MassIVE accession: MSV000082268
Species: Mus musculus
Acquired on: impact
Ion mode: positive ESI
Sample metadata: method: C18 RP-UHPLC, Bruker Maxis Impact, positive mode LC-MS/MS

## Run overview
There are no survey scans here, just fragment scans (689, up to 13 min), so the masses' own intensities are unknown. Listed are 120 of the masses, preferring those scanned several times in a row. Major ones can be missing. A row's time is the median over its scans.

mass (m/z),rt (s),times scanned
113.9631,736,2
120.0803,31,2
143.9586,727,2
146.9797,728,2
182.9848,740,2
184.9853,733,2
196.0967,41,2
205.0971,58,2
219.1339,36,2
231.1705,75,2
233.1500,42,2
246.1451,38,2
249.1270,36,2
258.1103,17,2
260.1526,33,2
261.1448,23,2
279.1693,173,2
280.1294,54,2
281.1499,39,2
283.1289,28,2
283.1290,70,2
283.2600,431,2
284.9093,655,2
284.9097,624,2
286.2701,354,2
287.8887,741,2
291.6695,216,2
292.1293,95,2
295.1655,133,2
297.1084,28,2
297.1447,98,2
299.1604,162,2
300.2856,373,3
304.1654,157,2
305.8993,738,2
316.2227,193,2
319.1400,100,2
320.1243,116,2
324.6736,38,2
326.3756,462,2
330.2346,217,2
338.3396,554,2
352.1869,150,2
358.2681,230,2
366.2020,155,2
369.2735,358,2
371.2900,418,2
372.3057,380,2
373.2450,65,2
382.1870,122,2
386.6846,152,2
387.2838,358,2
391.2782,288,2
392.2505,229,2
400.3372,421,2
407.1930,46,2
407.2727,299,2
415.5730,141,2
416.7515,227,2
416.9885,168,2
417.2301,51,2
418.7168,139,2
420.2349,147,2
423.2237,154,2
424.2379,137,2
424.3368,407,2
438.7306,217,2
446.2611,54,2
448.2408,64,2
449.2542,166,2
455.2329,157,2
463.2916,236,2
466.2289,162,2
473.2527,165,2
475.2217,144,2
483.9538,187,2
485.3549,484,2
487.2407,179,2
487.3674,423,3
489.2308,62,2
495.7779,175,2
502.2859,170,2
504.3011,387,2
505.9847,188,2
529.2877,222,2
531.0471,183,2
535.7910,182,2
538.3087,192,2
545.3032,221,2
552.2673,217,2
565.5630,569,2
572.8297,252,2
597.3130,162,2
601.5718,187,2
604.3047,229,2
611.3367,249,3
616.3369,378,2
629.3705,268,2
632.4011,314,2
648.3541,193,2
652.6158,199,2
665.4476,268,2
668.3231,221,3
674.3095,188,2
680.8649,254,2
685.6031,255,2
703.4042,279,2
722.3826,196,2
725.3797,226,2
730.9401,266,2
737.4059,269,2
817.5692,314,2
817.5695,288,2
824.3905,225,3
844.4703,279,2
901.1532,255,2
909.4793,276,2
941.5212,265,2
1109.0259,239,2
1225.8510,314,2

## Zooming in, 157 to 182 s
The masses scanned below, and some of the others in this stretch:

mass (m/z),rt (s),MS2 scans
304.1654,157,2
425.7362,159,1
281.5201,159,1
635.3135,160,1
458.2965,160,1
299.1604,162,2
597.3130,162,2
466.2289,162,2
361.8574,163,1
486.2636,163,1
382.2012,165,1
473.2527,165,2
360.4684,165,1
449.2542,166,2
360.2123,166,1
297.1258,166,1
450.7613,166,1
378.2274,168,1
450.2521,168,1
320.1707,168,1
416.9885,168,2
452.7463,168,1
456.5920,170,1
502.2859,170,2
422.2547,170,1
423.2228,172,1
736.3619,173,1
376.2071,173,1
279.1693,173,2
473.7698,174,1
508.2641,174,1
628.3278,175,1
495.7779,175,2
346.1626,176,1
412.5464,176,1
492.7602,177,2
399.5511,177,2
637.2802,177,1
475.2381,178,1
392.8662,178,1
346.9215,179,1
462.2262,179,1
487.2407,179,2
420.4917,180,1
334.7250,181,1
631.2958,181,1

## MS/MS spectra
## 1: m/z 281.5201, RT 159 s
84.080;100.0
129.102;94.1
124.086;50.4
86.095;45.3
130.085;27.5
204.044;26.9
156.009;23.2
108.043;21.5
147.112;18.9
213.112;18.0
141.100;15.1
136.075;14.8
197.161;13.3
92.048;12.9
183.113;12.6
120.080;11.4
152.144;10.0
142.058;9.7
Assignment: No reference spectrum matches. No formula scored well.

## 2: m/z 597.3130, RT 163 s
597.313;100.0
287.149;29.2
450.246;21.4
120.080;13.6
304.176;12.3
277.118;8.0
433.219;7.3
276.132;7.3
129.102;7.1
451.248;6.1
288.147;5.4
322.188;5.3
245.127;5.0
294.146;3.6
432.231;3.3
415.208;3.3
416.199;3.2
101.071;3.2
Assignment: Likely formula C29H40N8O6 ([M+H]+, ion C29H41N8O6+). Confidence 0.95. Class: Polypeptides.
Peaks:
  101.071: C4H9N2O+
  245.127: C14H17N2O2+
  288.147: C19H18N3+
  294.146: C15H16N7+
  304.176: C15H22N5O2+
  450.246: C20H32N7O5+ loss of C9H9NO
  597.313: precursor
Chance of each structure for C29H40N8O6 [M+H]+:
  23% N=C(N)NCCCC(NC(=O)C(N)Cc1ccccc1)C(=O)NC(CCC(N)=O)C(=O)NC(Cc1ccccc1)C(=O)O (in silico)
  77% something else

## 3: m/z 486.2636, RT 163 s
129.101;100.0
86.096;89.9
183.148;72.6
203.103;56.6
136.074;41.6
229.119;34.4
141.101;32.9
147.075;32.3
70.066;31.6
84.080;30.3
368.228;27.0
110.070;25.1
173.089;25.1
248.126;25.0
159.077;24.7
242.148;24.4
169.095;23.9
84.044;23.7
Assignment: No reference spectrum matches. No formula scored well. By mass alone: 86.096 C5H12N+, 84.080 C5H10N+, 84.044 C4H6NO+. Commonly read as 86.096 (leucine or isoleucine immonium), 84.080 (lysine or pipecolate immonium), 84.044 (glutamate or glutamine fragment), though other structures fit.

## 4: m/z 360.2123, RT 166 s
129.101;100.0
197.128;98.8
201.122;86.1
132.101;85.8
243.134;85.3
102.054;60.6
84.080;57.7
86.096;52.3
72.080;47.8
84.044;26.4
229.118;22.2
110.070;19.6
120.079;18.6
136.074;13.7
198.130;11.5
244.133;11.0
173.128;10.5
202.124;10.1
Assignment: Likely formula C16H29N3O6 ([M+H]+, ion C16H30N3O6+). Confidence 0.97.
Peaks:
  72.080: C4H10N+
  84.044: C4H6NO+
  84.080: C5H10N+
  86.096: C5H12N+
  102.054: C4H8NO2+
  110.070: C5H8N3+
  132.101: C6H14NO2+
  173.128: C8H17N2O2+ loss of C8H13NO4
  197.128: C10H17N2O2+ loss of C6H13NO4
  201.122: C9H17N2O3+ loss of C7H13NO3
  229.118: C10H17N2O4+ loss of C6H13NO2
  243.134: C11H19N2O4+ loss of C5H11NO2
  244.133: C15H18NO2+
Chance of each structure for C16H29N3O6 [M+H]+:
  11% Val-Glu-Leu, CC(C)CC(NC(=O)C(CCC(=O)O)NC(=O)C(N)C(C)C)C(=O)O
  6% Glu-Leu-Val, CC(C)CC(NC(=O)C(N)CCC(=O)O)C(=O)NC(C(=O)O)C(C)C
  6% Val-Glu-Ile, CCC(C)C(NC(=O)C(CCC(=O)O)NC(=O)C(N)C(C)C)C(=O)O
  4% Glu-Val-Leu, CC(C)CC(NC(=O)C(NC(=O)C(N)CCC(=O)O)C(C)C)C(=O)O
  3% Glu-Ile-Val, CCC(C)C(NC(=O)C(N)CCC(=O)O)C(=O)NC(C(=O)O)C(C)C
  70% something else

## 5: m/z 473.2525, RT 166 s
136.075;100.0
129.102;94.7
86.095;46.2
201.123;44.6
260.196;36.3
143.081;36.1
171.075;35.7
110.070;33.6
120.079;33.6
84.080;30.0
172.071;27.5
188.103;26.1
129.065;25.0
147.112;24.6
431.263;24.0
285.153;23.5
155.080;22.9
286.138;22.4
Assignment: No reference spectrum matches. No formula scored well. By mass alone: 172.071 C6H10N3O3+, 171.075 C7H11N2O3+, 147.112 C6H15N2O2+, 143.081 C6H11N2O2+, 129.065 C5H9N2O2+, 86.095 C5H12N+. Commonly read as 86.095 (leucine or isoleucine immonium), though other structures fit.

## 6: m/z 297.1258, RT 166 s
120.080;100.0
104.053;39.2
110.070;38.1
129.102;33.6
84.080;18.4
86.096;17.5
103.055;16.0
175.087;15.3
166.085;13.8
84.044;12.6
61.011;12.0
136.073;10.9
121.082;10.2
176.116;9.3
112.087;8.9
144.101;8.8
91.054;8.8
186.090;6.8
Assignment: Tentatively H-Met-Phe-OH, CSCCC(N)C(=O)NC(Cc1ccccc1)C(=O)O or a related isomer (C14H20N2O3S, [M+H]+). Confidence 0.59. Class: Carboxylic acids and derivatives.
Peaks:
  61.011: C2H5S+
  84.044: C4H6NO+
  84.080: C5H10N+
  86.096: C5H12N+
  91.054: C7H7+
  103.055: C8H7+ loss of C6H14N2O3S
  104.053: C4H10NS+ loss of C10H11NO3
  144.101: C7H14NO2+ loss of C7H7NOS
  166.085: C9H12NO2+ loss of C5H9NOS
  175.087: C10H11N2O+ loss of C4H10O2S
  186.090: C12H12NO+

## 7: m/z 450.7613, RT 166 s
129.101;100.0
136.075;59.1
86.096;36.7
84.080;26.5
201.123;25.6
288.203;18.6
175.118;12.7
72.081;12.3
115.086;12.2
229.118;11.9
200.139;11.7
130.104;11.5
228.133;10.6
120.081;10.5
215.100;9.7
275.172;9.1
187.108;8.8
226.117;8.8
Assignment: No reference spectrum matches. No formula scored well. By mass alone: 115.086 C5H11N2O+, 86.096 C5H12N+, 84.080 C5H10N+, 72.081 C4H10N+. Commonly read as 86.096 (leucine or isoleucine immonium), 84.080 (lysine or pipecolate immonium), though other structures fit.

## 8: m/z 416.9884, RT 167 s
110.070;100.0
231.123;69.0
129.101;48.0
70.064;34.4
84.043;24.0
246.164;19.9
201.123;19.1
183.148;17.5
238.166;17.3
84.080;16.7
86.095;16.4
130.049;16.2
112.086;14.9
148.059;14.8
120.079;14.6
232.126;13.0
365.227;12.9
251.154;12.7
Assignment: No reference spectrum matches. No formula scored well. By mass alone: 130.049 C5H8NO3+, 112.086 C5H10N3+, 110.070 C5H8N3+, 86.095 C5H12N+, 84.080 C5H10N+, 84.043 C4H6NO+, 70.064 C4H8N+. Commonly read as 110.070 (histidine immonium), 86.095 (leucine or isoleucine immonium), 84.080 (lysine or pipecolate immonium), though other structures fit.

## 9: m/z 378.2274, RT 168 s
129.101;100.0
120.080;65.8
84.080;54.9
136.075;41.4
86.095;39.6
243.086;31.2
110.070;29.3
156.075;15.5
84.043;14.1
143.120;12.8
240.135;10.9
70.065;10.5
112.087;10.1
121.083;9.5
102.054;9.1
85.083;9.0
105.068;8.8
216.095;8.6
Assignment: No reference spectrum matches. No formula scored well. By mass alone: 156.075 C6H10N3O2+, 136.075 C8H10NO+, 102.054 C4H8NO2+, 86.095 C5H12N+, 84.080 C5H10N+, 84.043 C4H6NO+, 70.065 C4H8N+. Commonly read as 136.075 (tyrosine immonium), 86.095 (leucine or isoleucine immonium), 84.080 (lysine or pipecolate immonium), though other structures fit.

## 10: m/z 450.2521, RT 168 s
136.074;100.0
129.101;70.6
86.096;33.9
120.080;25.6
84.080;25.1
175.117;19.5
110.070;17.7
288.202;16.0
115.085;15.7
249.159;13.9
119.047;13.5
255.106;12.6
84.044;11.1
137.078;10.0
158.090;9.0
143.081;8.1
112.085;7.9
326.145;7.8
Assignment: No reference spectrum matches. No formula scored well. By mass alone: 143.081 C6H11N2O2+, 115.085 C5H11N2O+, 86.096 C5H12N+, 84.080 C5H10N+, 84.044 C4H6NO+. Commonly read as 86.096 (leucine or isoleucine immonium), 84.080 (lysine or pipecolate immonium), though other structures fit.

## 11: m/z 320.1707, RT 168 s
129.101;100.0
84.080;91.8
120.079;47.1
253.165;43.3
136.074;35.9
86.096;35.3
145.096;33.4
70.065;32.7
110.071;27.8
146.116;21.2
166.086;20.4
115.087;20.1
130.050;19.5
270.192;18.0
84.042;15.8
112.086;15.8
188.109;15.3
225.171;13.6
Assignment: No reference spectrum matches. No formula scored well. By mass alone: 130.050 C5H8NO3+, 115.087 C5H11N2O+, 112.086 C5H10N3+, 86.096 C5H12N+, 84.080 C5H10N+, 70.065 C4H8N+. Commonly read as 86.096 (leucine or isoleucine immonium), 84.080 (lysine or pipecolate immonium), 70.065 (proline immonium), though other structures fit.

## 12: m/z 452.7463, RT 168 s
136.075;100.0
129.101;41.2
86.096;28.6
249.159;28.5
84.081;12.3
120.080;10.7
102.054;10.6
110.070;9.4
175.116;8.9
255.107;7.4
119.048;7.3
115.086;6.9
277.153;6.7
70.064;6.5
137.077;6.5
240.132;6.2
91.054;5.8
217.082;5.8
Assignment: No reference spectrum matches. No formula scored well. By mass alone: 115.086 C5H11N2O+, 102.054 C4H8NO2+, 91.054 C7H7+, 86.096 C5H12N+, 84.081 C5H10N+, 70.064 C4H8N+. Commonly read as 86.096 (leucine or isoleucine immonium), though other structures fit.

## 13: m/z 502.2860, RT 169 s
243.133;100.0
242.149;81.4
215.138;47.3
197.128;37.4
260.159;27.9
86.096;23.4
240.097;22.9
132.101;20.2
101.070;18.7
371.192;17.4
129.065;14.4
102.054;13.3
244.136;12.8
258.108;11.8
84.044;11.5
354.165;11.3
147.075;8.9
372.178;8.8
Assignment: The ion is C22H40N5O8+. Confidence 0.96.
Peaks:
  84.044: C4H6NO+
  86.096: C5H12N+
  101.070: C4H9N2O+
  102.054: C4H8NO2+
  129.065: C5H9N2O2+
  132.101: C6H14NO2+
  147.075: C5H11N2O3+
  197.128: C10H17N2O2+
  215.138: C10H19N2O3+
  240.097: C10H14N3O4+
  242.149: C11H20N3O3+
  243.133: C11H19N2O4+
  258.108: C10H16N3O5+
  260.159: C11H22N3O4+
  354.165: C16H24N3O6+ loss of C6H16N2O2
  371.192: C16H27N4O6+ loss of C6H13NO2

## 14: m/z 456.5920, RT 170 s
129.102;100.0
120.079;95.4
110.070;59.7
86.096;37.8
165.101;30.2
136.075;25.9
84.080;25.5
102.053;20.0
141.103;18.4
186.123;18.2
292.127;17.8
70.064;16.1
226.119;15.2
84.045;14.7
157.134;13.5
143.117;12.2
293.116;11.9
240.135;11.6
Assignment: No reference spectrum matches. No formula scored well. By mass alone: 141.103 C7H13N2O+, 110.070 C5H8N3+, 86.096 C5H12N+, 84.080 C5H10N+, 84.045 C4H6NO+, 70.064 C4H8N+. Commonly read as 110.070 (histidine immonium), 86.096 (leucine or isoleucine immonium), 84.080 (lysine or pipecolate immonium), though other structures fit.

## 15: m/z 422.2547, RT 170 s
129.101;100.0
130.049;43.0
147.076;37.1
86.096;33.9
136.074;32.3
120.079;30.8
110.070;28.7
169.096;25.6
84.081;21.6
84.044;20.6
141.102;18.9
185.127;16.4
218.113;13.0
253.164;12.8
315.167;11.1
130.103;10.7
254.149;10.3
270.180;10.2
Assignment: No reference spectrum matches. No formula scored well. By mass alone: 147.076 C5H11N2O3+, 141.102 C7H13N2O+, 130.049 C5H8NO3+, 86.096 C5H12N+, 84.081 C5H10N+, 84.044 C4H6NO+. Commonly read as 86.096 (leucine or isoleucine immonium), 84.081 (lysine or pipecolate immonium), 84.044 (glutamate or glutamine fragment), though other structures fit.

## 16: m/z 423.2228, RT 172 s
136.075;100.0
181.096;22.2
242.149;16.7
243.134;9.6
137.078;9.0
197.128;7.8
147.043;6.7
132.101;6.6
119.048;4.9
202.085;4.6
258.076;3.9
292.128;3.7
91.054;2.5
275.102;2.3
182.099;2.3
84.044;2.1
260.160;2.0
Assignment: Tentatively Tyr-Gln-Leu, CC(C)CC(NC(=O)C(CCC(N)=O)NC(=O)C(N)Cc1ccc(O)cc1)C(=O)O or a related isomer (C20H30N4O6, [M+H]+). Confidence 0.52. Class: Carboxylic acids and derivatives.
Peaks:
  119.048: C8H7O+
  132.101: C6H14NO2+
  136.075: C8H10NO+
  147.043: C9H7O2+
  181.096: C9H13N2O2+
  197.128: C10H17N2O2+
  202.085: C12H12NO2+
  242.149: C11H20N3O3+ loss of C9H11NO3
  243.134: C11H19N2O4+ loss of C9H12N2O2
Chance of each structure for C20H30N4O6 [M+H]+:
  34% Tyr-Gln-Leu, CC(C)CC(NC(=O)C(CCC(N)=O)NC(=O)C(N)Cc1ccc(O)cc1)C(=O)O
  11% Tyr-Gln-Ile, CCC(C)C(NC(=O)C(CCC(N)=O)NC(=O)C(N)Cc1ccc(O)cc1)C(=O)O
  55% something else

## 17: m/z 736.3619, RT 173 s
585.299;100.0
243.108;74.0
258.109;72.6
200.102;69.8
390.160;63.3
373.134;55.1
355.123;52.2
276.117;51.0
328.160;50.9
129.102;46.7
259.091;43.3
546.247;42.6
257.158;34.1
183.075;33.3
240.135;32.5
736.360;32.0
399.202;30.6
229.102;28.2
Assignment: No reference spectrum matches. No formula scored well.

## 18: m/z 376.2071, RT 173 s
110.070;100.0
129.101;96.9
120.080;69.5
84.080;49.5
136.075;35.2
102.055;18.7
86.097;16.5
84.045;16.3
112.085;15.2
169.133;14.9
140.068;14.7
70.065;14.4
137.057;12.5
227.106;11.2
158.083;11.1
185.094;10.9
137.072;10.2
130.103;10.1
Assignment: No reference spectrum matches. No formula scored well. By mass alone: 169.133 C9H17N2O+, 102.055 C4H8NO2+, 86.097 C5H12N+, 84.080 C5H10N+, 70.065 C4H8N+. Commonly read as 86.097 (leucine or isoleucine immonium), 84.080 (lysine or pipecolate immonium), though other structures fit.

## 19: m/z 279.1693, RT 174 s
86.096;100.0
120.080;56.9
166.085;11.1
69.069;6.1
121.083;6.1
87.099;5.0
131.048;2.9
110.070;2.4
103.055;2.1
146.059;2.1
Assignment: [M+H]+ of H-Leu-Phe-OH (C15H22N2O3); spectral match. CC(C)CC(N)C(=O)NC(Cc1ccccc1)C(=O)O Regioisomers cannot be ruled out by MS2. Class: Organic acids and derivatives > Carboxylic acids and derivatives.
Peaks:
  69.069: C5H9+
  86.096: C5H12N+ loss of C10H11NO3
  166.085: C9H12NO2+ loss of C6H11NO

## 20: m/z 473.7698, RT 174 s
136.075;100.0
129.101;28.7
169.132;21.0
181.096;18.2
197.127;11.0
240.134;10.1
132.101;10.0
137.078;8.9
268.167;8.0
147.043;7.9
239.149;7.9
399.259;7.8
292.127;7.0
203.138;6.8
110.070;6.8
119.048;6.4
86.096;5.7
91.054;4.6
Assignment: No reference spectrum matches. No formula scored well. By mass alone: 110.070 C5H8N3+, 86.096 C5H12N+.

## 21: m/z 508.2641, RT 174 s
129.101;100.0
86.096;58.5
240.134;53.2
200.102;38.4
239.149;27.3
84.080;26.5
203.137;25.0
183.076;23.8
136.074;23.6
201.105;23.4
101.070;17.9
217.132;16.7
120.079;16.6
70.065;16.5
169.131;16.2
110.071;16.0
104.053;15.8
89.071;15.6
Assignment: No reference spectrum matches. No formula scored well. By mass alone: 101.070 C4H9N2O+, 89.071 C3H9N2O+, 86.096 C5H12N+, 84.080 C5H10N+, 70.065 C4H8N+. Commonly read as 86.096 (leucine or isoleucine immonium), 84.080 (lysine or pipecolate immonium), 70.065 (proline immonium), though other structures fit.

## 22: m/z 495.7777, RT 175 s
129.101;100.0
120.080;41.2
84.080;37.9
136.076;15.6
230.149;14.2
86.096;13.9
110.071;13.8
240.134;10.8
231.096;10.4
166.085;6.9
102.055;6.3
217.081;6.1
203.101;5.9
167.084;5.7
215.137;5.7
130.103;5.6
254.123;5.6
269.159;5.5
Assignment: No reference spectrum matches. No formula scored well. By mass alone: 136.076 C8H10NO+, 102.055 C4H8NO2+, 86.096 C5H12N+, 84.080 C5H10N+. Commonly read as 136.076 (tyrosine immonium), 84.080 (lysine or pipecolate immonium), though other structures fit.

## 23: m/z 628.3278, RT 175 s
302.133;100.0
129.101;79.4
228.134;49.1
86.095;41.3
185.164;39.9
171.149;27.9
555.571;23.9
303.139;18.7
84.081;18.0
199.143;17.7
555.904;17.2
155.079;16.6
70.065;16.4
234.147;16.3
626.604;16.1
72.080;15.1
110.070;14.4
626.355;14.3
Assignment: Likely formula C27H45N7O10 ([M+H]+, ion C27H46N7O10+). This scan alone may not settle the call. Confidence 0.85.
Peaks:
  70.065: C4H8N+
  72.080: C4H10N+
  84.081: C5H10N+
  110.070: C5H8N3+
  155.079: C5H9N5O+•
  171.149: C9H19N2O+
  185.164: C10H21N2O+
  199.143: C10H19N2O2+
  228.134: C10H18N3O3+
  302.133: C12H20N3O6+

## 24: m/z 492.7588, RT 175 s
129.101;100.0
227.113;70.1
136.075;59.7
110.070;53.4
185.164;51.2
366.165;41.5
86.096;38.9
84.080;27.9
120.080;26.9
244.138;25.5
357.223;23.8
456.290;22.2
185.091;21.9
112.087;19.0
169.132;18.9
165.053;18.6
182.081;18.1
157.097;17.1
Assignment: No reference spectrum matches. No formula scored well. By mass alone: 110.070 C5H8N3+, 86.096 C5H12N+, 84.080 C5H10N+. Commonly read as 110.070 (histidine immonium), 86.096 (leucine or isoleucine immonium), 84.080 (lysine or pipecolate immonium), though other structures fit.

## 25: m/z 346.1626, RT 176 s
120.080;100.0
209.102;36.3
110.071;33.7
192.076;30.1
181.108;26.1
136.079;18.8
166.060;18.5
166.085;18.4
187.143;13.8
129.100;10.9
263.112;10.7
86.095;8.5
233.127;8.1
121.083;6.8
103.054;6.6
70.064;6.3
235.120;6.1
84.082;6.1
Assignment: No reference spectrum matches. No formula scored well. By mass alone: 110.071 C5H8N3+, 103.054 C8H7+, 86.095 C5H12N+, 70.064 C4H8N+. Commonly read as 110.071 (histidine immonium), though other structures fit.

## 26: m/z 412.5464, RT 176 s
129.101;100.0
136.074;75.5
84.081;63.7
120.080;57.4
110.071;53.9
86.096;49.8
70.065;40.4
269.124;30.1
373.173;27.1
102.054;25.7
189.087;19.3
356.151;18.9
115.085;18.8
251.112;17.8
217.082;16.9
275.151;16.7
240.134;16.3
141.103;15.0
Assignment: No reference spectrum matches. No formula scored well. By mass alone: 110.071 C5H8N3+, 102.054 C4H8NO2+, 86.096 C5H12N+, 84.081 C5H10N+, 70.065 C4H8N+. Commonly read as 110.071 (histidine immonium), 84.081 (lysine or pipecolate immonium), 70.065 (proline immonium), though other structures fit.

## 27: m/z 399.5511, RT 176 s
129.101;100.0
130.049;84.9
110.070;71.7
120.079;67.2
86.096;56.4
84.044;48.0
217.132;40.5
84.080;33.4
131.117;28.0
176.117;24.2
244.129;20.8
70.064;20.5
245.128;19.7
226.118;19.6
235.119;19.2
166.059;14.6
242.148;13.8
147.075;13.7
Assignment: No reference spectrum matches. No formula scored well. By mass alone: 147.075 C5H11N2O3+, 130.049 C5H8NO3+, 110.070 C5H8N3+, 86.096 C5H12N+, 84.080 C5H10N+, 84.044 C4H6NO+, 70.064 C4H8N+. Commonly read as 110.070 (histidine immonium), 86.096 (leucine or isoleucine immonium), 84.080 (lysine or pipecolate immonium), though other structures fit.

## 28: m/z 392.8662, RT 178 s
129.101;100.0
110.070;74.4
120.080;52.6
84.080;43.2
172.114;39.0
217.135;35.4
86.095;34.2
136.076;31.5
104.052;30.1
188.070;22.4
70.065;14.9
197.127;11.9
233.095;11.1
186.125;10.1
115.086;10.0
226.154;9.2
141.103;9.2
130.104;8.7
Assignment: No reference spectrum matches. No formula scored well. By mass alone: 141.103 C7H13N2O+, 136.076 C8H10NO+, 115.086 C5H11N2O+, 110.070 C5H8N3+, 86.095 C5H12N+, 84.080 C5H10N+, 70.065 C4H8N+. Commonly read as 136.076 (tyrosine immonium), 110.070 (histidine immonium), 86.095 (leucine or isoleucine immonium), though other structures fit.

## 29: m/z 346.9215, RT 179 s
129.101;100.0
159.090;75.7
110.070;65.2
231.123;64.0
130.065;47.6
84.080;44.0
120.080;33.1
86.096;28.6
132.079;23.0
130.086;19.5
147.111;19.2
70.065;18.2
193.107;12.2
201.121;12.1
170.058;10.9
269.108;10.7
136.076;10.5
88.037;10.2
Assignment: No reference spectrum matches. No formula scored well. By mass alone: 136.076 C8H10NO+, 130.086 C6H12NO2+, 130.065 C9H8N+, 86.096 C5H12N+, 84.080 C5H10N+, 70.065 C4H8N+. Commonly read as 130.065 (indole methylene), 86.096 (leucine or isoleucine immonium), 84.080 (lysine or pipecolate immonium), though other structures fit.

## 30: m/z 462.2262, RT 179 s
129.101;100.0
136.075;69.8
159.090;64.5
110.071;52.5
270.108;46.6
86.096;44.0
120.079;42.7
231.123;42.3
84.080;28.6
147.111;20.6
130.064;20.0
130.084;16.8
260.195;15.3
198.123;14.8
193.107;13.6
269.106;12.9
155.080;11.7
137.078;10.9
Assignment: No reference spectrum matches. No formula scored well. By mass alone: 147.111 C6H15N2O2+, 110.071 C5H8N3+, 86.096 C5H12N+, 84.080 C5H10N+. Commonly read as 110.071 (histidine immonium), 86.096 (leucine or isoleucine immonium), 84.080 (lysine or pipecolate immonium), though other structures fit.

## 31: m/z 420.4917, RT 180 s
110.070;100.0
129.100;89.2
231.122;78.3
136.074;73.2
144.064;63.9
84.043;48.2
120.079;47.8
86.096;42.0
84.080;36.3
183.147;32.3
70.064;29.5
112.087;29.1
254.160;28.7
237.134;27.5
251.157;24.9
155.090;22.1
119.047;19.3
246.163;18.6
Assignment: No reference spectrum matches. No formula scored well. By mass alone: 110.070 C5H8N3+, 86.096 C5H12N+, 84.080 C5H10N+, 84.043 C4H6NO+. Commonly read as 110.070 (histidine immonium), 86.096 (leucine or isoleucine immonium), 84.080 (lysine or pipecolate immonium), though other structures fit.

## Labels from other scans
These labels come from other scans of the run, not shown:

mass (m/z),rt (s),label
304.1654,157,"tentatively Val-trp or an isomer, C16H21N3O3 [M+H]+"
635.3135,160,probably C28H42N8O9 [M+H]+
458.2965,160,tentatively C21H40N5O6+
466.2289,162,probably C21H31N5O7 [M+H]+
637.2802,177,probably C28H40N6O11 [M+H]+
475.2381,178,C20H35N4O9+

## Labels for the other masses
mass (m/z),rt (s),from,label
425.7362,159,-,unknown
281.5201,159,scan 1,unknown
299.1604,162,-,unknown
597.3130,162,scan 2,probably C29H40N8O6 [M+H]+
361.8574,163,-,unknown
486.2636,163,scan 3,unknown
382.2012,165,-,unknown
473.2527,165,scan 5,unknown
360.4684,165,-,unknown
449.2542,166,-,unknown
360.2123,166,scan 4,probably C16H29N3O6 [M+H]+
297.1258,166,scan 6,"tentatively H-Met-Phe-OH or an isomer, C14H20N2O3S [M+H]+"
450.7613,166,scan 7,unknown
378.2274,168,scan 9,unknown
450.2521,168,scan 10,unknown
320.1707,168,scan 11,unknown
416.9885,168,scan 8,unknown
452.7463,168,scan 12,unknown
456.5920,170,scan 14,unknown
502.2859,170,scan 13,C22H40N5O8+
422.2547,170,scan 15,unknown
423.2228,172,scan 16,"tentatively Tyr-Gln-Leu or an isomer, C20H30N4O6 [M+H]+"
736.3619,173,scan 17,unknown
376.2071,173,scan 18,unknown
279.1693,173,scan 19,"putatively H-Leu-Phe-OH or an isomer, C15H22N2O3 [M+H]+"
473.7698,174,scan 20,unknown
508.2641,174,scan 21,unknown
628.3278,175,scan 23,probably C27H45N7O10 [M+H]+
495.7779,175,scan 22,unknown
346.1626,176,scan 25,unknown
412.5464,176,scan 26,unknown
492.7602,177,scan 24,unknown
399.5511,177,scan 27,unknown
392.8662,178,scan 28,unknown
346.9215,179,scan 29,unknown
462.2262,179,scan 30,unknown
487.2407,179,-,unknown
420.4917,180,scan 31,unknown
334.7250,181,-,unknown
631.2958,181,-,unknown